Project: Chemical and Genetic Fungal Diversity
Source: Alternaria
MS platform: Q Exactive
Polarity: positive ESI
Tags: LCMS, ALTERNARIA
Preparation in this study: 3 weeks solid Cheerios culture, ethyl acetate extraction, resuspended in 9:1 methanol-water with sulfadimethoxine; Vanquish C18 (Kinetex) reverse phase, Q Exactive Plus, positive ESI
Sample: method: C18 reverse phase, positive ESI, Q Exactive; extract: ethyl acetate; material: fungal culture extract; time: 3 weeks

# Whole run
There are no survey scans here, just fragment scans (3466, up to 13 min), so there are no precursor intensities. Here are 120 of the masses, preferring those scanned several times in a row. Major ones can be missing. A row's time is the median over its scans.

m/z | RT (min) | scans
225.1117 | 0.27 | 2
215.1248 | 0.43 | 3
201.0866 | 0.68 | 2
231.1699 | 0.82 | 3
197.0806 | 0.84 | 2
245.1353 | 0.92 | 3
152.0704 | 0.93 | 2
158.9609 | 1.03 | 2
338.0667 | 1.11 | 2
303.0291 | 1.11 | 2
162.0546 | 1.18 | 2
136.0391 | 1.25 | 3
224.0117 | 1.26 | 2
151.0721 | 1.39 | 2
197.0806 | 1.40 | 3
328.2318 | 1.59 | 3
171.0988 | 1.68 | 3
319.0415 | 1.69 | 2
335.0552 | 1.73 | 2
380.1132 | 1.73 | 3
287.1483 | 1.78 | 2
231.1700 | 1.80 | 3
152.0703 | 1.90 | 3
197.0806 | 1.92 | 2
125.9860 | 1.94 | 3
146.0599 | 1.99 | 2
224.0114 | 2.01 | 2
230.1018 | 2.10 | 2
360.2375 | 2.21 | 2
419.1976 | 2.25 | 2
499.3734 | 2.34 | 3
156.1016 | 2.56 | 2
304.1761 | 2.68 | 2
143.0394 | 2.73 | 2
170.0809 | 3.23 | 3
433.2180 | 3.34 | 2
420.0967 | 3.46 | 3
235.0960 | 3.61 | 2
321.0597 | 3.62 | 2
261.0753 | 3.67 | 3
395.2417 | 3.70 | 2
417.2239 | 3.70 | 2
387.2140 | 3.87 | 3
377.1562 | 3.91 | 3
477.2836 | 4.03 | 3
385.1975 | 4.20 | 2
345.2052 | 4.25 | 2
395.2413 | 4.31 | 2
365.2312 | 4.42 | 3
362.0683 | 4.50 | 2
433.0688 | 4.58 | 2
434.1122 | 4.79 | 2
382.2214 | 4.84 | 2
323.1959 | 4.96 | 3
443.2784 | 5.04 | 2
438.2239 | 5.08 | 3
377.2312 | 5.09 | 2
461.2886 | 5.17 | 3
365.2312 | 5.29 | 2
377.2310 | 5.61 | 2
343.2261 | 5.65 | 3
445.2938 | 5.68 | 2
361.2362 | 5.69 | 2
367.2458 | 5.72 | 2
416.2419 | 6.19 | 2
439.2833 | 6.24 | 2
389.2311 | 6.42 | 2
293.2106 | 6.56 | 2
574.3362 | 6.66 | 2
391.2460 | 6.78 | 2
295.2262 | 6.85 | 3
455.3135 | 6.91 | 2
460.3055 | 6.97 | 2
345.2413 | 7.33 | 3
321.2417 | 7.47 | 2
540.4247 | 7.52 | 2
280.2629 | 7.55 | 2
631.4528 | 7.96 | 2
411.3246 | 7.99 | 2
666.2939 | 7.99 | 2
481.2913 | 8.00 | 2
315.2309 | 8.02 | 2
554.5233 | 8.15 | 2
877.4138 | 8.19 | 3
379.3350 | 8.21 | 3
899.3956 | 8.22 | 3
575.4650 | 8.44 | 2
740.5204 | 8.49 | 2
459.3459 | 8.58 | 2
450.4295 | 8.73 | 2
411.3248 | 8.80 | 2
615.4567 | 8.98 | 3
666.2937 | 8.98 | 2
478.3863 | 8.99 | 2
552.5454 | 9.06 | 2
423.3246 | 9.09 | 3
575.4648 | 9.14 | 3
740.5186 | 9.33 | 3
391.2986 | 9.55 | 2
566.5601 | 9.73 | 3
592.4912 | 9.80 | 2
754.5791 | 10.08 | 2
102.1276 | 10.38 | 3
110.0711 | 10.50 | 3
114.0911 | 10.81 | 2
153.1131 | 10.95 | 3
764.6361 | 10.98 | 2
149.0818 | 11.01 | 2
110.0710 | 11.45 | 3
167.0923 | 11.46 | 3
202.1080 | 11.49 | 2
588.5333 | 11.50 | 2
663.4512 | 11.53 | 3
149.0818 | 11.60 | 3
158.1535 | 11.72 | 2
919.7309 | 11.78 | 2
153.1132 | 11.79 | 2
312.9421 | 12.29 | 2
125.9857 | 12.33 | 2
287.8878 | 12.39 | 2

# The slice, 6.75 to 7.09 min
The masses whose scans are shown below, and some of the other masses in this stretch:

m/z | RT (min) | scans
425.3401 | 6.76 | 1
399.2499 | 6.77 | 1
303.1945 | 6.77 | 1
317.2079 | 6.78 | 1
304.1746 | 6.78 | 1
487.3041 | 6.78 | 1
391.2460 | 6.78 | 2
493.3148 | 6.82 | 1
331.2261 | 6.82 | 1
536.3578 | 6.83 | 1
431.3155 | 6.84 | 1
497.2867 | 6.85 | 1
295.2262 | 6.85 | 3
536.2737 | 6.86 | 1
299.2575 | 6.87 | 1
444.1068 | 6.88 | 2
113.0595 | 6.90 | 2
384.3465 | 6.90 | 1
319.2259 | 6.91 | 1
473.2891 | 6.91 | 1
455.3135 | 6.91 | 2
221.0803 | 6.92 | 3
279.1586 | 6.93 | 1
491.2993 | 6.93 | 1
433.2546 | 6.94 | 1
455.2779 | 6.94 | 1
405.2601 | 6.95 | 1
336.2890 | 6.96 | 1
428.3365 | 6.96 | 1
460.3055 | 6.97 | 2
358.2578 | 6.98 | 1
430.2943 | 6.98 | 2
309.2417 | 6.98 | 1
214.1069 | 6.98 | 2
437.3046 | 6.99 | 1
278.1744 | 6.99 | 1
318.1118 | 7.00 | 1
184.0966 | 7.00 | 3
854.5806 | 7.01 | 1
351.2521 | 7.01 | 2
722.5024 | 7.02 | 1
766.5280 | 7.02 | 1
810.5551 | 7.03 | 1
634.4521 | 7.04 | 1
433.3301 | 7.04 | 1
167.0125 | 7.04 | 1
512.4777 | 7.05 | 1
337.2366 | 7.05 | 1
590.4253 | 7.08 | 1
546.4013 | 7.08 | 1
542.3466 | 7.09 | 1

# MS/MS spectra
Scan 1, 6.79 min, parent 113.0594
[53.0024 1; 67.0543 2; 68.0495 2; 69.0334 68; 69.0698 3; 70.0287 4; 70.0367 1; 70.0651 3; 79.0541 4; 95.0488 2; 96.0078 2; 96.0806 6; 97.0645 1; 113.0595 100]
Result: Composition C6H9O2+; not identified further. (p = 1.00).
Structure candidates for C6H10O3 [M+H-H2O]+, most likely first: (Hydroxyethyl)methacrylate, C=C(C)C(=O)OCCO: 39%; not listed: 61%
Peaks: 113.0595 C6H9O2+ (precursor); 69.0698 C5H9+ (loss of CO2); 69.0334 C4H5O+ (loss of C2H4O)

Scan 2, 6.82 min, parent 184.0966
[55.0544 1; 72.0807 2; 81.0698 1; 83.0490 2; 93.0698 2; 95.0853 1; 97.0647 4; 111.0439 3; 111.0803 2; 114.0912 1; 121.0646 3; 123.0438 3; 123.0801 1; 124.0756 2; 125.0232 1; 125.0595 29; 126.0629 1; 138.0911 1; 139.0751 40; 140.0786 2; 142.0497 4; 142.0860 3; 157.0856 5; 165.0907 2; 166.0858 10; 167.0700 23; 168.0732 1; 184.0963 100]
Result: Ion C9H14NO3+, likely [M+H]+ of C9H13NO3; structure open. (p = 0.92).
Structure candidates for C9H13NO3 [M+H]+, most likely first: 3-Aipta, CC(=O)C1=C(O)C(C(C)C)NC1=O: 15%; not listed: 85%
Peaks: 184.0963 C9H14NO3+ (precursor); 167.0700 C9H11O3+ (loss of NH3); 166.0858 C9H12NO2+ (loss of H2O); 157.0856 C8H13O3+ (loss of HCN); 142.0860 C7H12NO2+ (loss of C2H2O); 142.0497 C6H8NO3+ (loss of C3H6); 139.0751 C8H11O2+ (loss of CH3NO); 125.0595 C7H9O2+ (loss of C2H5NO); 124.0756 C7H10NO+ (loss of C2H4O2); 123.0438 C7H7O2+ (loss of C2H7NO); 121.0646 C8H9O+ (loss of CH5NO2); 111.0803 C7H11O+ (loss of C2H3NO2); 111.0439 C6H7O2+ (loss of C3H7NO); 97.0647 C6H9O+ (loss of C3H5NO2); 93.0698 C7H9+ (loss of C2H5NO3); 83.0490 C5H7O+; 72.0807 C4H10N+

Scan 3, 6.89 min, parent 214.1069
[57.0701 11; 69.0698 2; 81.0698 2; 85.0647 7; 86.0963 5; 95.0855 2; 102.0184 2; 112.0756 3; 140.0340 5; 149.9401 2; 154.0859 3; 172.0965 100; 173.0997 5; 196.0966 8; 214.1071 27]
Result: Composition C10H16NO4+; not identified further. (p = 1.00).
Peaks: 214.1071 C10H16NO4+ (precursor); 196.0966 C10H14NO3+ (loss of H2O); 172.0965 C8H14NO3+ (loss of C2H2O); 140.0340 C6H6NO3+ (loss of C4H10O); 86.0963 C5H12N+; 85.0647 C5H9O+; 57.0701 C4H9+

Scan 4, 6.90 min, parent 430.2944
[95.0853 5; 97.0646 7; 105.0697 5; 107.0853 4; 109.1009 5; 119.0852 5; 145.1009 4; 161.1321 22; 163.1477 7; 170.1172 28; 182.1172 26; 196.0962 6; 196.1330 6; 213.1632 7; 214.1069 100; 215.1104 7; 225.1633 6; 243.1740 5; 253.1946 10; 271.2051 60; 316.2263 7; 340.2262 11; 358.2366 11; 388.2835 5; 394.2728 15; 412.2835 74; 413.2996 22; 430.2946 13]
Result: Level 3: C26H39NO4 | [M+H]+ | CCC(C)c1c(O)c(C(=O)C2C3C(C)CC(C)CC3C=CC2C2(C)OC2C)c(O)n1C or isomer.
Peaks: 430.2946 C26H40NO4+ (precursor); 412.2835 C26H38NO3+ (loss of H2O); 394.2728 C26H36NO2+ (loss of 2 H2O); 388.2835 C24H38NO3+ (loss of C2H2O); 358.2366 C22H32NO3+ (loss of C4H8O); 340.2262 C22H30NO2+ (loss of C4H10O2); 316.2263 C20H30NO2+; 243.1740 C17H23O+; 225.1633 C17H21+; 214.1069 C10H16NO4+; 213.1632 C16H21+; 196.1330 C11H18NO2+; 196.0962 C10H14NO3+; 182.1172 C10H16NO2+; 170.1172 C9H16NO2+; 163.1477 C12H19+; 161.1321 C12H17+; 145.1009 C11H13+; 119.0852 C9H11+; 109.1009 C8H13+; 107.0853 C8H11+; 105.0697 C8H9+; 97.0646 C6H9O+; 95.0853 C7H11+

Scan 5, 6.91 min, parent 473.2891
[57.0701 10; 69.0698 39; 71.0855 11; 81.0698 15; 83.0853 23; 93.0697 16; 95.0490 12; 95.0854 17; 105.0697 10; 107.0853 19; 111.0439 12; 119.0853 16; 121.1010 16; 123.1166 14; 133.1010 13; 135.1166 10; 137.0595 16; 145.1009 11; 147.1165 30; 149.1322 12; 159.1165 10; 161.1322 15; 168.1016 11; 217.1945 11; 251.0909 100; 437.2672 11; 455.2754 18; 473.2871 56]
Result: Composition C28H41O6+; not identified further. (p = 0.99).
Peaks: 473.2871 C28H41O6+ (precursor); 437.2672 C28H37O4+ (loss of 2 H2O); 251.0909 C13H15O5+; 217.1945 C16H25+; 161.1322 C12H17+; 159.1165 C12H15+; 149.1322 C11H17+; 147.1165 C11H15+; 145.1009 C11H13+; 137.0595 C8H9O2+; 135.1166 C10H15+; 133.1010 C10H13+; 123.1166 C9H15+; 119.0853 C9H11+; 111.0439 C6H7O2+; 107.0853 C8H11+; 105.0697 C8H9+; 95.0854 C7H11+; 95.0490 C6H7O+; 93.0697 C7H9+; 83.0853 C6H11+; 81.0698 C6H9+; 71.0855 C5H11+; 69.0698 C5H9+; 57.0701 C4H9+

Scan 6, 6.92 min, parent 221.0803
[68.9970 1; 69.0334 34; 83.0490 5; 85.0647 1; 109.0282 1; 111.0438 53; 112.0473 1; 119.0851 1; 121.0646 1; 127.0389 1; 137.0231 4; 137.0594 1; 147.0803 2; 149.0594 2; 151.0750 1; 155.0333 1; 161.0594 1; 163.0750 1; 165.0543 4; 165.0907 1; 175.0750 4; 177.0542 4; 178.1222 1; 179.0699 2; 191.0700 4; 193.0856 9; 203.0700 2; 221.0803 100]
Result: Composition C12H13O4+; not identified further. (p = 0.99).
Peaks: 221.0803 C12H13O4+ (precursor); 203.0700 C12H11O3+ (loss of H2O); 193.0856 C11H13O3+ (loss of CO); 191.0700 C11H11O3+ (loss of CH2O); 177.0542 C10H9O3+ (loss of C2H4O); 175.0750 C11H11O2+ (loss of CH2O2); 165.0543 C9H9O3+ (loss of C3H4O); 137.0231 C7H5O3+ (loss of C5H8O); 111.0438 C6H7O2+; 83.0490 C5H7O+; 69.0334 C4H5O+

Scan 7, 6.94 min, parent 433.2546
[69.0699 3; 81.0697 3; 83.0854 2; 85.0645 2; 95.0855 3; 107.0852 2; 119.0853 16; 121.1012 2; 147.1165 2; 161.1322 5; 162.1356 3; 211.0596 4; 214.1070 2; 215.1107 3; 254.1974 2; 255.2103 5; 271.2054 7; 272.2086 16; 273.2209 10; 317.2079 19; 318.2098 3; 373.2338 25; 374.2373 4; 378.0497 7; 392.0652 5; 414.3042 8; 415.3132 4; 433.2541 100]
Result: Ion C23H38NaO6+, likely [M+Na]+ of C23H38O6; structure open. (p = 0.93).
Peaks: 433.2541 C23H38NaO6+ (precursor); 373.2338 C21H34NaO4+ (loss of C2H4O2); 317.2079 C18H30NaO3+; 273.2209 C19H29O+; 271.2054 C19H27O+; 255.2103 C19H27+; 211.0596 C10H11O5+; 161.1322 C12H17+; 147.1165 C11H15+; 119.0853 C9H11+; 107.0852 C8H11+; 95.0855 C7H11+; 85.0645 C5H9O+; 83.0854 C6H11+; 81.0697 C6H9+; 69.0699 C5H9+

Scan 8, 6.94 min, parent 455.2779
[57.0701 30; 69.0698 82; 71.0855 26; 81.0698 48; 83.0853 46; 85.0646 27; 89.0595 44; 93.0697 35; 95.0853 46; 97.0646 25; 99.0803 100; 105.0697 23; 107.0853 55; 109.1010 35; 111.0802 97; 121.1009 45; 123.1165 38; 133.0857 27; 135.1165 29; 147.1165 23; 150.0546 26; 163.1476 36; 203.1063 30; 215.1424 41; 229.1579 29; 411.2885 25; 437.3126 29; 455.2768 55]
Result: Composition C28H39O5+; not identified further. (p = 0.93).
Structure candidates for C28H38O5 [M+H]+, most likely first: CC(=O)OC1CC2C(C)(C)CCCC2(C)C2CCC3(C)C(=CC(=O)OC3c3ccoc3)C12C: 10%; not listed: 90%
Peaks: 455.2768 C28H39O5+ (precursor); 411.2885 C27H39O3+ (loss of CO2); 229.1579 C16H21O+; 215.1424 C15H19O+; 203.1063 C13H15O2+; 163.1476 C12H19+; 147.1165 C11H15+; 135.1165 C10H15+; 123.1165 C9H15+; 111.0802 C7H11O+; 109.1010 C8H13+; 107.0853 C8H11+; 105.0697 C8H9+; 99.0803 C6H11O+; 97.0646 C6H9O+; 95.0853 C7H11+; 93.0697 C7H9+; 85.0646 C5H9O+; 83.0853 C6H11+; 81.0698 C6H9+; 71.0855 C5H11+; 69.0698 C5H9+; 57.0701 C4H9+

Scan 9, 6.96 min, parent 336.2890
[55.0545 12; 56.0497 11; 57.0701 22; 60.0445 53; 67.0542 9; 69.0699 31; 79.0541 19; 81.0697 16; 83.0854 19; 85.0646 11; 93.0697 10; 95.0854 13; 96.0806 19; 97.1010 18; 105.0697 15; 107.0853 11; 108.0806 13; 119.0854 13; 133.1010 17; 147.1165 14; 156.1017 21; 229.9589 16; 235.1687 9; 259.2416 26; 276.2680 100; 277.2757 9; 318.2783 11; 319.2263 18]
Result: Composition C21H38NO2+; not identified further. (p = 1.00).
Structure candidates for C21H39NO3 [M+H-H2O]+, most likely first: CCCCCCCCCCCCCC1=C(C(O)C(CO)NC(C)=O)C1: 13%; not listed: 87%
Peaks: 318.2783 C21H36NO+ (loss of H2O); 276.2680 C19H34N+ (loss of C2H4O2); 259.2416 C19H31+ (loss of C2H7NO2); 235.1687 C15H23O2+; 156.1017 C8H14NO2+; 147.1165 C11H15+; 133.1010 C10H13+; 119.0854 C9H11+; 108.0806 C7H10N+; 107.0853 C8H11+; 105.0697 C8H9+; 97.1010 C7H13+; 96.0806 C6H10N+; 95.0854 C7H11+; 93.0697 C7H9+; 85.0646 C5H9O+; 83.0854 C6H11+; 81.0697 C6H9+; 79.0541 C6H7+; 69.0699 C5H9+; 67.0542 C5H7+; 60.0445 C2H6NO+; 57.0701 C4H9+; 56.0497 C3H6N+; 55.0545 C4H7+

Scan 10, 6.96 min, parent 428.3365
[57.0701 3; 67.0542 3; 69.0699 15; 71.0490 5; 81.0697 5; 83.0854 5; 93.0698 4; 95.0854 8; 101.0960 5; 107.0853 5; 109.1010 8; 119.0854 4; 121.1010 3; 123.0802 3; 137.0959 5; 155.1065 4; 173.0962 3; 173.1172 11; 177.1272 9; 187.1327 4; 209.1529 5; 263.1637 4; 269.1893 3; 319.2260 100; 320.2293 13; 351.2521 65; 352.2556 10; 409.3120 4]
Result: Best ion formula, uncertain: C24H46NO5+. Another ion of the same compound would help confirm this. Much of the strong signal is not assigned to this ion.

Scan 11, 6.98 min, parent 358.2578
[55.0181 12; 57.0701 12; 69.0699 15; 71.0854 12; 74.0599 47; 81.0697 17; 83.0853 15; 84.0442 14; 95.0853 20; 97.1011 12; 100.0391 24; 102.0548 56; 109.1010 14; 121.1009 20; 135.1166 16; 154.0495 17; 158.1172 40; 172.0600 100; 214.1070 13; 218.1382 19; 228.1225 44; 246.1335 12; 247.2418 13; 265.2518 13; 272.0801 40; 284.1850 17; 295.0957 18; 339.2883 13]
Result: Best ion formula, uncertain: C19H36NO5+. (p = 0.76).
Peaks: 284.1850 C15H26NO4+ (loss of C4H10O); 265.2518 C18H33O+ (loss of CH3NO4); 247.2418 C18H31+; 246.1335 C11H20NO5+; 228.1225 C11H18NO4+; 218.1382 C10H20NO4+; 214.1070 C10H16NO4+; 172.0600 C7H10NO4+; 158.1172 C8H16NO2+; 154.0495 C7H8NO3+; 135.1166 C10H15+; 109.1010 C8H13+; 102.0548 C4H8NO2+; 100.0391 C4H6NO2+; 97.1011 C7H13+; 95.0853 C7H11+; 84.0442 C4H6NO+; 83.0853 C6H11+; 81.0697 C6H9+; 74.0599 C3H8NO+; 71.0854 C5H11+; 69.0699 C5H9+; 57.0701 C4H9+; 55.0181 C3H3O+

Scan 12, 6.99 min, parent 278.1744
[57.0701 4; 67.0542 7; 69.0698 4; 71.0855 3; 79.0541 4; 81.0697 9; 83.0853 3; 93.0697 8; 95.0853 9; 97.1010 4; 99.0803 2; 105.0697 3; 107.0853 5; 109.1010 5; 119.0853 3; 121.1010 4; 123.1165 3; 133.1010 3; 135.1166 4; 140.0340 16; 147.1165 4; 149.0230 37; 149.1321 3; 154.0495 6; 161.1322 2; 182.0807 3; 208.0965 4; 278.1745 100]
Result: Ion C16H24NO3+, likely [M+H]+ of C16H23NO3; structure open. (p = 0.98).
Structure candidates for C16H23NO3 [M+H]+, most likely first: Cordypyridone B, C=CC1(C)CC(C)CC(C)C1c1c(O)ccn(O)c1=O: 18%; CC1CC(C)C2c3c(ccn(O)c3=O)OC(C)C2(C)C1: 8%; Asperpyridone A, COn1ccc2c(c1=O)C1C(C)CC(C)CC1C(C)O2: 4%; Hypocrellutin A, CC1CC(C)C2c3c(ccn(O)c3=O)OC(C)(C1)C2C: 4%; Methyl pyridoxatin, C=CC1CC(C)CC(C)C1c1c(O)ccn(OC)c1=O: 3%; not listed: 63%
Peaks: 278.1745 C16H24NO3+ (precursor); 208.0965 C11H14NO3+ (loss of C5H10); 182.0807 C9H12NO3+ (loss of C7H12); 161.1322 C12H17+; 154.0495 C7H8NO3+; 149.1321 C11H17+; 149.0230 C8H5O3+; 147.1165 C11H15+; 140.0340 C6H6NO3+; 135.1166 C10H15+; 133.1010 C10H13+; 123.1165 C9H15+; 119.0853 C9H11+; 109.1010 C8H13+; 107.0853 C8H11+; 105.0697 C8H9+; 99.0803 C6H11O+; 97.1010 C7H13+; 95.0853 C7H11+; 93.0697 C7H9+; 83.0853 C6H11+; 81.0697 C6H9+; 79.0541 C6H7+; 71.0855 C5H11+; 69.0698 C5H9+; 67.0542 C5H7+; 57.0701 C4H9+

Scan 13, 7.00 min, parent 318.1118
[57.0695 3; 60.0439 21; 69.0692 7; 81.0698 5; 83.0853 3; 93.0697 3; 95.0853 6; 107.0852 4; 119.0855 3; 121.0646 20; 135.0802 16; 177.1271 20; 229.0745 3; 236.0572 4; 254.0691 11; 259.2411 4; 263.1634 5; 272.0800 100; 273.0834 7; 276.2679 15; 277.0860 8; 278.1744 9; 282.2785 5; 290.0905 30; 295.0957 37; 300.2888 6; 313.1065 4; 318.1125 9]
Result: Low-mass fragments fit 135.0802 C9H11O+, 121.0646 C8H9O+, 95.0853 C7H11+, 60.0439 C2H6NO+. Formula: undetermined. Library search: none.

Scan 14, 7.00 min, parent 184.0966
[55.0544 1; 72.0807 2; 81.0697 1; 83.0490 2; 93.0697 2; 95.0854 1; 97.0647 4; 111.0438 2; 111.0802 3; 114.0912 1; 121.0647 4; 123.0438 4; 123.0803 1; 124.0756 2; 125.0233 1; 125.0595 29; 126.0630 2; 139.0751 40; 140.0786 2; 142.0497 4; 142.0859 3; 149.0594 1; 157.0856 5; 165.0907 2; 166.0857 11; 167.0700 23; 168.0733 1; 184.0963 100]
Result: Ion C9H14NO3+, likely [M+H]+ of C9H13NO3; structure open. (p = 0.92).
Structure candidates for C9H13NO3 [M+H]+, most likely first: 3-Aipta, CC(=O)C1=C(O)C(C(C)C)NC1=O: 15%; not listed: 85%
Peaks: 184.0963 C9H14NO3+ (precursor); 167.0700 C9H11O3+ (loss of NH3); 166.0857 C9H12NO2+ (loss of H2O); 157.0856 C8H13O3+ (loss of HCN); 142.0859 C7H12NO2+ (loss of C2H2O); 142.0497 C6H8NO3+ (loss of C3H6); 139.0751 C8H11O2+ (loss of CH3NO); 125.0595 C7H9O2+ (loss of C2H5NO); 124.0756 C7H10NO+ (loss of C2H4O2); 123.0438 C7H7O2+ (loss of C2H7NO); 121.0647 C8H9O+ (loss of CH5NO2); 111.0802 C7H11O+ (loss of C2H3NO2); 111.0438 C6H7O2+ (loss of C3H7NO); 97.0647 C6H9O+ (loss of C3H5NO2); 93.0697 C7H9+ (loss of C2H5NO3); 83.0490 C5H7O+; 72.0807 C4H10N+

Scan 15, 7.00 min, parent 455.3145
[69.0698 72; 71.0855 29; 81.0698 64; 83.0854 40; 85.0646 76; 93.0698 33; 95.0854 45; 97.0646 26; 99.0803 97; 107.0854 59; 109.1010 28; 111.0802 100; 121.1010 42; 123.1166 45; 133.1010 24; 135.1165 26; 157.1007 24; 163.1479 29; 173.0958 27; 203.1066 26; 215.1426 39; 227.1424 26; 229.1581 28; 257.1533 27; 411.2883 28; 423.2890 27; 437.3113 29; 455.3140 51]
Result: Composition C29H43O4+; not identified further. (p = 0.97).
Peaks: 455.3140 C29H43O4+ (precursor); 423.2890 C28H39O3+ (loss of CH4O); 411.2883 C27H39O3+ (loss of C2H4O); 257.1533 C17H21O2+; 229.1581 C16H21O+; 227.1424 C16H19O+; 215.1426 C15H19O+; 203.1066 C13H15O2+; 173.0958 C12H13O+; 163.1479 C12H19+; 157.1007 C12H13+; 135.1165 C10H15+; 133.1010 C10H13+; 123.1166 C9H15+; 111.0802 C7H11O+; 109.1010 C8H13+; 107.0854 C8H11+; 99.0803 C6H11O+; 97.0646 C6H9O+; 95.0854 C7H11+; 93.0698 C7H9+; 85.0646 C5H9O+; 83.0854 C6H11+; 81.0698 C6H9+; 71.0855 C5H11+; 69.0698 C5H9+

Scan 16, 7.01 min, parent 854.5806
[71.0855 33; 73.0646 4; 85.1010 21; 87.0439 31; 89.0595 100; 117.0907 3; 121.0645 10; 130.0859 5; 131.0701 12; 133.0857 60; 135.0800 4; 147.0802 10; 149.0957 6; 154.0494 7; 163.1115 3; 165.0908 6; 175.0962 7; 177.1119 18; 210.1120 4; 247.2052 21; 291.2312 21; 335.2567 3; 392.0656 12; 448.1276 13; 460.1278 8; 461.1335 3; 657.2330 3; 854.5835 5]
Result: Tentatively CCCCCCCCCc1ccc(OCCOCCOCCOCCOCCOCCOCCOCCOCCOCCOCCOCCOCCOCCO)cc1 or a related isomer (C43H80O15, [M+NH4]+). (p = 0.52).
Structure candidates for C43H80O15 [M+NH4]+, most likely first: CCCCCCCCCc1ccc(OCCOCCOCCOCCOCCOCCOCCOCCOCCOCCOCCOCCOCCOCCO)cc1: 33%; CCC(C)CCC(CC)c1ccc(OCCOCCOCCOCCOCCOCCOCCOCCOCCOCCOCCOCCOCCOCCO)cc1: 6%; CCCCCCC(C)(C)c1ccc(OCCOCCOCCOCCOCCOCCOCCOCCOCCOCCOCCOCCOCCOCCO)cc1: 4%; not listed: 57%
Peaks: 854.5835 C43H84NO15+ (precursor); 460.1278 C15H26NO15+; 448.1276 C14H26NO15+; 392.0656 C10H18NO15+; 291.2312 C19H31O2+; 247.2052 C17H27O+; 210.1120 C11H16NO3+; 177.1119 C8H17O4+; 175.0962 C8H15O4+; 165.0908 C10H13O2+; 154.0494 C7H8NO3+; 149.0957 C10H13O+; 147.0802 C10H11O+; 133.0857 C6H13O3+; 131.0701 C6H11O3+; 121.0645 C8H9O+; 89.0595 C4H9O2+; 87.0439 C4H7O2+; 85.1010 C6H13+; 71.0855 C5H11+

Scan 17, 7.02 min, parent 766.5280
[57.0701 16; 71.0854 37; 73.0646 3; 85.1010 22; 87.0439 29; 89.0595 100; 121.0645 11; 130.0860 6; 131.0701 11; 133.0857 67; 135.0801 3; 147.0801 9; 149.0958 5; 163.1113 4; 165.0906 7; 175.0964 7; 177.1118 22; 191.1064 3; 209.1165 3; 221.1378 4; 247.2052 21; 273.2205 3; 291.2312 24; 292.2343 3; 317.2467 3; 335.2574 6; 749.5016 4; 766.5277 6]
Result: Tentatively CCCCCCCCCc1ccc(OCCOCCOCCOCCOCCOCCOCCOCCOCCOCCOCCOCCO)cc1 or a related isomer (C39H72O13, [M+NH4]+). (p = 0.52).
Structure candidates for C39H72O13 [M+NH4]+, most likely first: CCCCCCCCCc1ccc(OCCOCCOCCOCCOCCOCCOCCOCCOCCOCCOCCOCCO)cc1: 33%; CCCCCCC(C)(C)c1ccc(OCCOCCOCCOCCOCCOCCOCCOCCOCCOCCOCCOCCO)cc1: 4%; not listed: 63%
Peaks: 766.5277 C39H76NO13+ (precursor); 749.5016 C39H73O13+ (loss of NH3); 335.2574 C21H35O3+; 291.2312 C19H31O2+; 247.2052 C17H27O+; 221.1378 C10H21O5+; 177.1118 C8H17O4+; 175.0964 C8H15O4+; 165.0906 C10H13O2+; 149.0958 C10H13O+; 147.0801 C10H11O+; 133.0857 C6H13O3+; 131.0701 C6H11O3+; 121.0645 C8H9O+; 89.0595 C4H9O2+; 87.0439 C4H7O2+; 85.1010 C6H13+; 71.0854 C5H11+; 57.0701 C4H9+

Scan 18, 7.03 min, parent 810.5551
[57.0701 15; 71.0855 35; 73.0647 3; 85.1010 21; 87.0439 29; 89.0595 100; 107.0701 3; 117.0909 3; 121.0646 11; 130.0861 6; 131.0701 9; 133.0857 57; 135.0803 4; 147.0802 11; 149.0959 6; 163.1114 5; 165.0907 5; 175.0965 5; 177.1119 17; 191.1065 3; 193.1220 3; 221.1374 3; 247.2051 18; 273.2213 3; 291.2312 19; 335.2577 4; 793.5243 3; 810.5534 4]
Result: Tentatively CCCCCCCCCc1ccc(OCCOCCOCCOCCOCCOCCOCCOCCOCCOCCOCCOCCOCCO)cc1 or a related isomer (C41H76O14, [M+NH4]+). (p = 0.52).
Structure candidates for C41H76O14 [M+NH4]+, most likely first: CCCCCCCCCc1ccc(OCCOCCOCCOCCOCCOCCOCCOCCOCCOCCOCCOCCOCCO)cc1: 23%; CCCCCCC(C)(C)c1ccc(OCCOCCOCCOCCOCCOCCOCCOCCOCCOCCOCCOCCOCCO)cc1: 5%; CCC(C)CCC(CC)c1ccc(OCCOCCOCCOCCOCCOCCOCCOCCOCCOCCOCCOCCOCCO)cc1: 5%; CCCCCC(C)(CC)c1ccc(OCCOCCOCCOCCOCCOCCOCCOCCOCCOCCOCCOCCOCCO)cc1: 3%; not listed: 64%
Peaks: 810.5534 C41H80NO14+ (precursor); 291.2312 C19H31O2+; 247.2051 C17H27O+; 177.1119 C8H17O4+; 175.0965 C8H15O4+; 165.0907 C10H13O2+; 163.1114 C11H15O+; 149.0959 C10H13O+; 147.0802 C10H11O+; 135.0803 C9H11O+; 133.0857 C6H13O3+; 131.0701 C6H11O3+; 121.0646 C8H9O+; 89.0595 C4H9O2+; 87.0439 C4H7O2+; 85.1010 C6H13+; 71.0855 C5H11+; 57.0701 C4H9+

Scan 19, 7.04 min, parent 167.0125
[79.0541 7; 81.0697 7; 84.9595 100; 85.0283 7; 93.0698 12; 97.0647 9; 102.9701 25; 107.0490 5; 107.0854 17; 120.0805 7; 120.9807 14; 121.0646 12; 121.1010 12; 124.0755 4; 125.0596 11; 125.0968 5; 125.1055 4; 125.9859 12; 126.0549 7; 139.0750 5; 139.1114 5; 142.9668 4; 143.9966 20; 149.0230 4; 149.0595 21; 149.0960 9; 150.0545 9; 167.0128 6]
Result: Reads as inorganic or metal-containing ion. This scan alone may not settle the call. (p = 0.78)

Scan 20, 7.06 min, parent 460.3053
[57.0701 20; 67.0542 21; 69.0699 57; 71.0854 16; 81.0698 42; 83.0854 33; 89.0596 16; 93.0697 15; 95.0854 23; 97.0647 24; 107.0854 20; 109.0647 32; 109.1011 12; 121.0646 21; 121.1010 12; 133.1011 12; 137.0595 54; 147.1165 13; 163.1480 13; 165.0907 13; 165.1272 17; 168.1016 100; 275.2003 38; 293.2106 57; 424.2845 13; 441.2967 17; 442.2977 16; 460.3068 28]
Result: Best ion formula, uncertain: C27H42NO5+. (p = 0.76).
Peaks: 460.3068 C27H42NO5+ (precursor); 424.2845 C27H38NO3+ (loss of 2 H2O); 293.2106 C18H29O3+; 275.2003 C18H27O2+; 168.1016 C9H14NO2+; 165.1272 C11H17O+; 165.0907 C10H13O2+; 163.1480 C12H19+; 147.1165 C11H15+; 137.0595 C8H9O2+; 133.1011 C10H13+; 121.0646 C8H9O+; 109.1011 C8H13+; 109.0647 C7H9O+; 107.0854 C8H11+; 97.0647 C6H9O+; 95.0854 C7H11+; 93.0697 C7H9+; 83.0854 C6H11+; 81.0698 C6H9+; 71.0854 C5H11+; 69.0699 C5H9+; 67.0542 C5H7+; 57.0701 C4H9+

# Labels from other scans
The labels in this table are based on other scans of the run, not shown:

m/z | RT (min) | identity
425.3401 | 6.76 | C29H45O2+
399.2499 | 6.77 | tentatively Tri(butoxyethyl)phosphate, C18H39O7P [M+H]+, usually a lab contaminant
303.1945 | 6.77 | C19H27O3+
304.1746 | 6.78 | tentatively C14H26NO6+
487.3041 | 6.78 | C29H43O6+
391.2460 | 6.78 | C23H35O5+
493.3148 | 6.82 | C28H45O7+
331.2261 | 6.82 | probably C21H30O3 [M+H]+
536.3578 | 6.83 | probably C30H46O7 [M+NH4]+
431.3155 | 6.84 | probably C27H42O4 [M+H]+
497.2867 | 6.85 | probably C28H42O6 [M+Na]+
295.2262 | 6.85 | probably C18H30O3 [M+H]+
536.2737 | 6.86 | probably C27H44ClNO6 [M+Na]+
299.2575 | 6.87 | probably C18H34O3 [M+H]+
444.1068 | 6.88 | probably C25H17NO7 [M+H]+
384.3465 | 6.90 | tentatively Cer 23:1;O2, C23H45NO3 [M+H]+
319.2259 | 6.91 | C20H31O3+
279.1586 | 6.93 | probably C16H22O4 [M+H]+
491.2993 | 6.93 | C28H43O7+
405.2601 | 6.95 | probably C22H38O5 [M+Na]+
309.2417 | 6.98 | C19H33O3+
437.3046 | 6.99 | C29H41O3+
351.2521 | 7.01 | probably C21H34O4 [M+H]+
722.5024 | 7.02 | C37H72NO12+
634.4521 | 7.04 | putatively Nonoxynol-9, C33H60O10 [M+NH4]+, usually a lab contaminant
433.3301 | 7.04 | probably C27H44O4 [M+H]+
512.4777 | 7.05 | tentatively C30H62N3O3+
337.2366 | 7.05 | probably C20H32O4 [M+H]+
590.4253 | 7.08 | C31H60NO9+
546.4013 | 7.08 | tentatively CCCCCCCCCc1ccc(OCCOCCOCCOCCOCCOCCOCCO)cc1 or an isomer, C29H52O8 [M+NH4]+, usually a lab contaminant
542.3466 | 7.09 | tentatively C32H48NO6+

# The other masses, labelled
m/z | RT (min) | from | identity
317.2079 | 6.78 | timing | probably [M+Na]+ of the molecule that gives 295.2262 (C18H30O3)
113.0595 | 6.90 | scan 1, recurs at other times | C6H9O2+ (perhaps background, or a peak's tail)
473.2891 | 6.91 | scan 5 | C28H41O6+
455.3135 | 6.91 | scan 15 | C29H43O4+
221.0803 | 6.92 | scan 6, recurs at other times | C12H13O4+ (perhaps background, or a peak's tail)
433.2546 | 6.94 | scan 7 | probably C23H38O6 [M+Na]+
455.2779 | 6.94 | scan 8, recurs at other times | C28H39O5+ (perhaps background, or a peak's tail)
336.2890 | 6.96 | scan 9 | C21H38NO2+
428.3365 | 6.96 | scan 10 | tentatively C24H46NO5+ (the spectrum may be mixed)
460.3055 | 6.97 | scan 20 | tentatively C27H42NO5+
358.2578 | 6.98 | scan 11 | tentatively C19H36NO5+
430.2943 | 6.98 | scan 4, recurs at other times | tentatively CCC(C)c1c(O)c(C(=O)C2C3C(C)CC(C)CC3C=CC2C2(C)OC2C)c(O)n1C or an isomer, C26H39NO4 [M+H]+ (perhaps background, or a peak's tail)
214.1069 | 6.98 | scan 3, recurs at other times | C10H16NO4+ (perhaps background, or a peak's tail)
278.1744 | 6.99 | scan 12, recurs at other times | probably C16H23NO3 [M+H]+ (perhaps background, or a peak's tail)
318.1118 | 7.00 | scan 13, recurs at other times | unassigned (perhaps background, or a peak's tail)
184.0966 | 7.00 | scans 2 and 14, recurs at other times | probably C9H13NO3 [M+H]+ (perhaps background, or a peak's tail)
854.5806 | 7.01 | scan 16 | tentatively CCCCCCCCCc1ccc(OCCOCCOCCOCCOCCOCCOCCOCCOCCOCCOCCOCCOCCOCCO)cc1 or an isomer, C43H80O15 [M+NH4]+, usually a lab contaminant
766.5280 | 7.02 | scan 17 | tentatively CCCCCCCCCc1ccc(OCCOCCOCCOCCOCCOCCOCCOCCOCCOCCOCCOCCO)cc1 or an isomer, C39H72O13 [M+NH4]+, usually a lab contaminant
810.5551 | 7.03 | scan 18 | tentatively CCCCCCCCCc1ccc(OCCOCCOCCOCCOCCOCCOCCOCCOCCOCCOCCOCCOCCO)cc1 or an isomer, C41H76O14 [M+NH4]+, usually a lab contaminant
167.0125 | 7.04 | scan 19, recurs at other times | probably an inorganic or metal-containing ion (perhaps background, or a peak's tail)

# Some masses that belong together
- At 6.85 min, 2 masses probably come from one molecule, C18H30O3: 295.2262 [M+H]+ and 317.2079 [M+Na]+.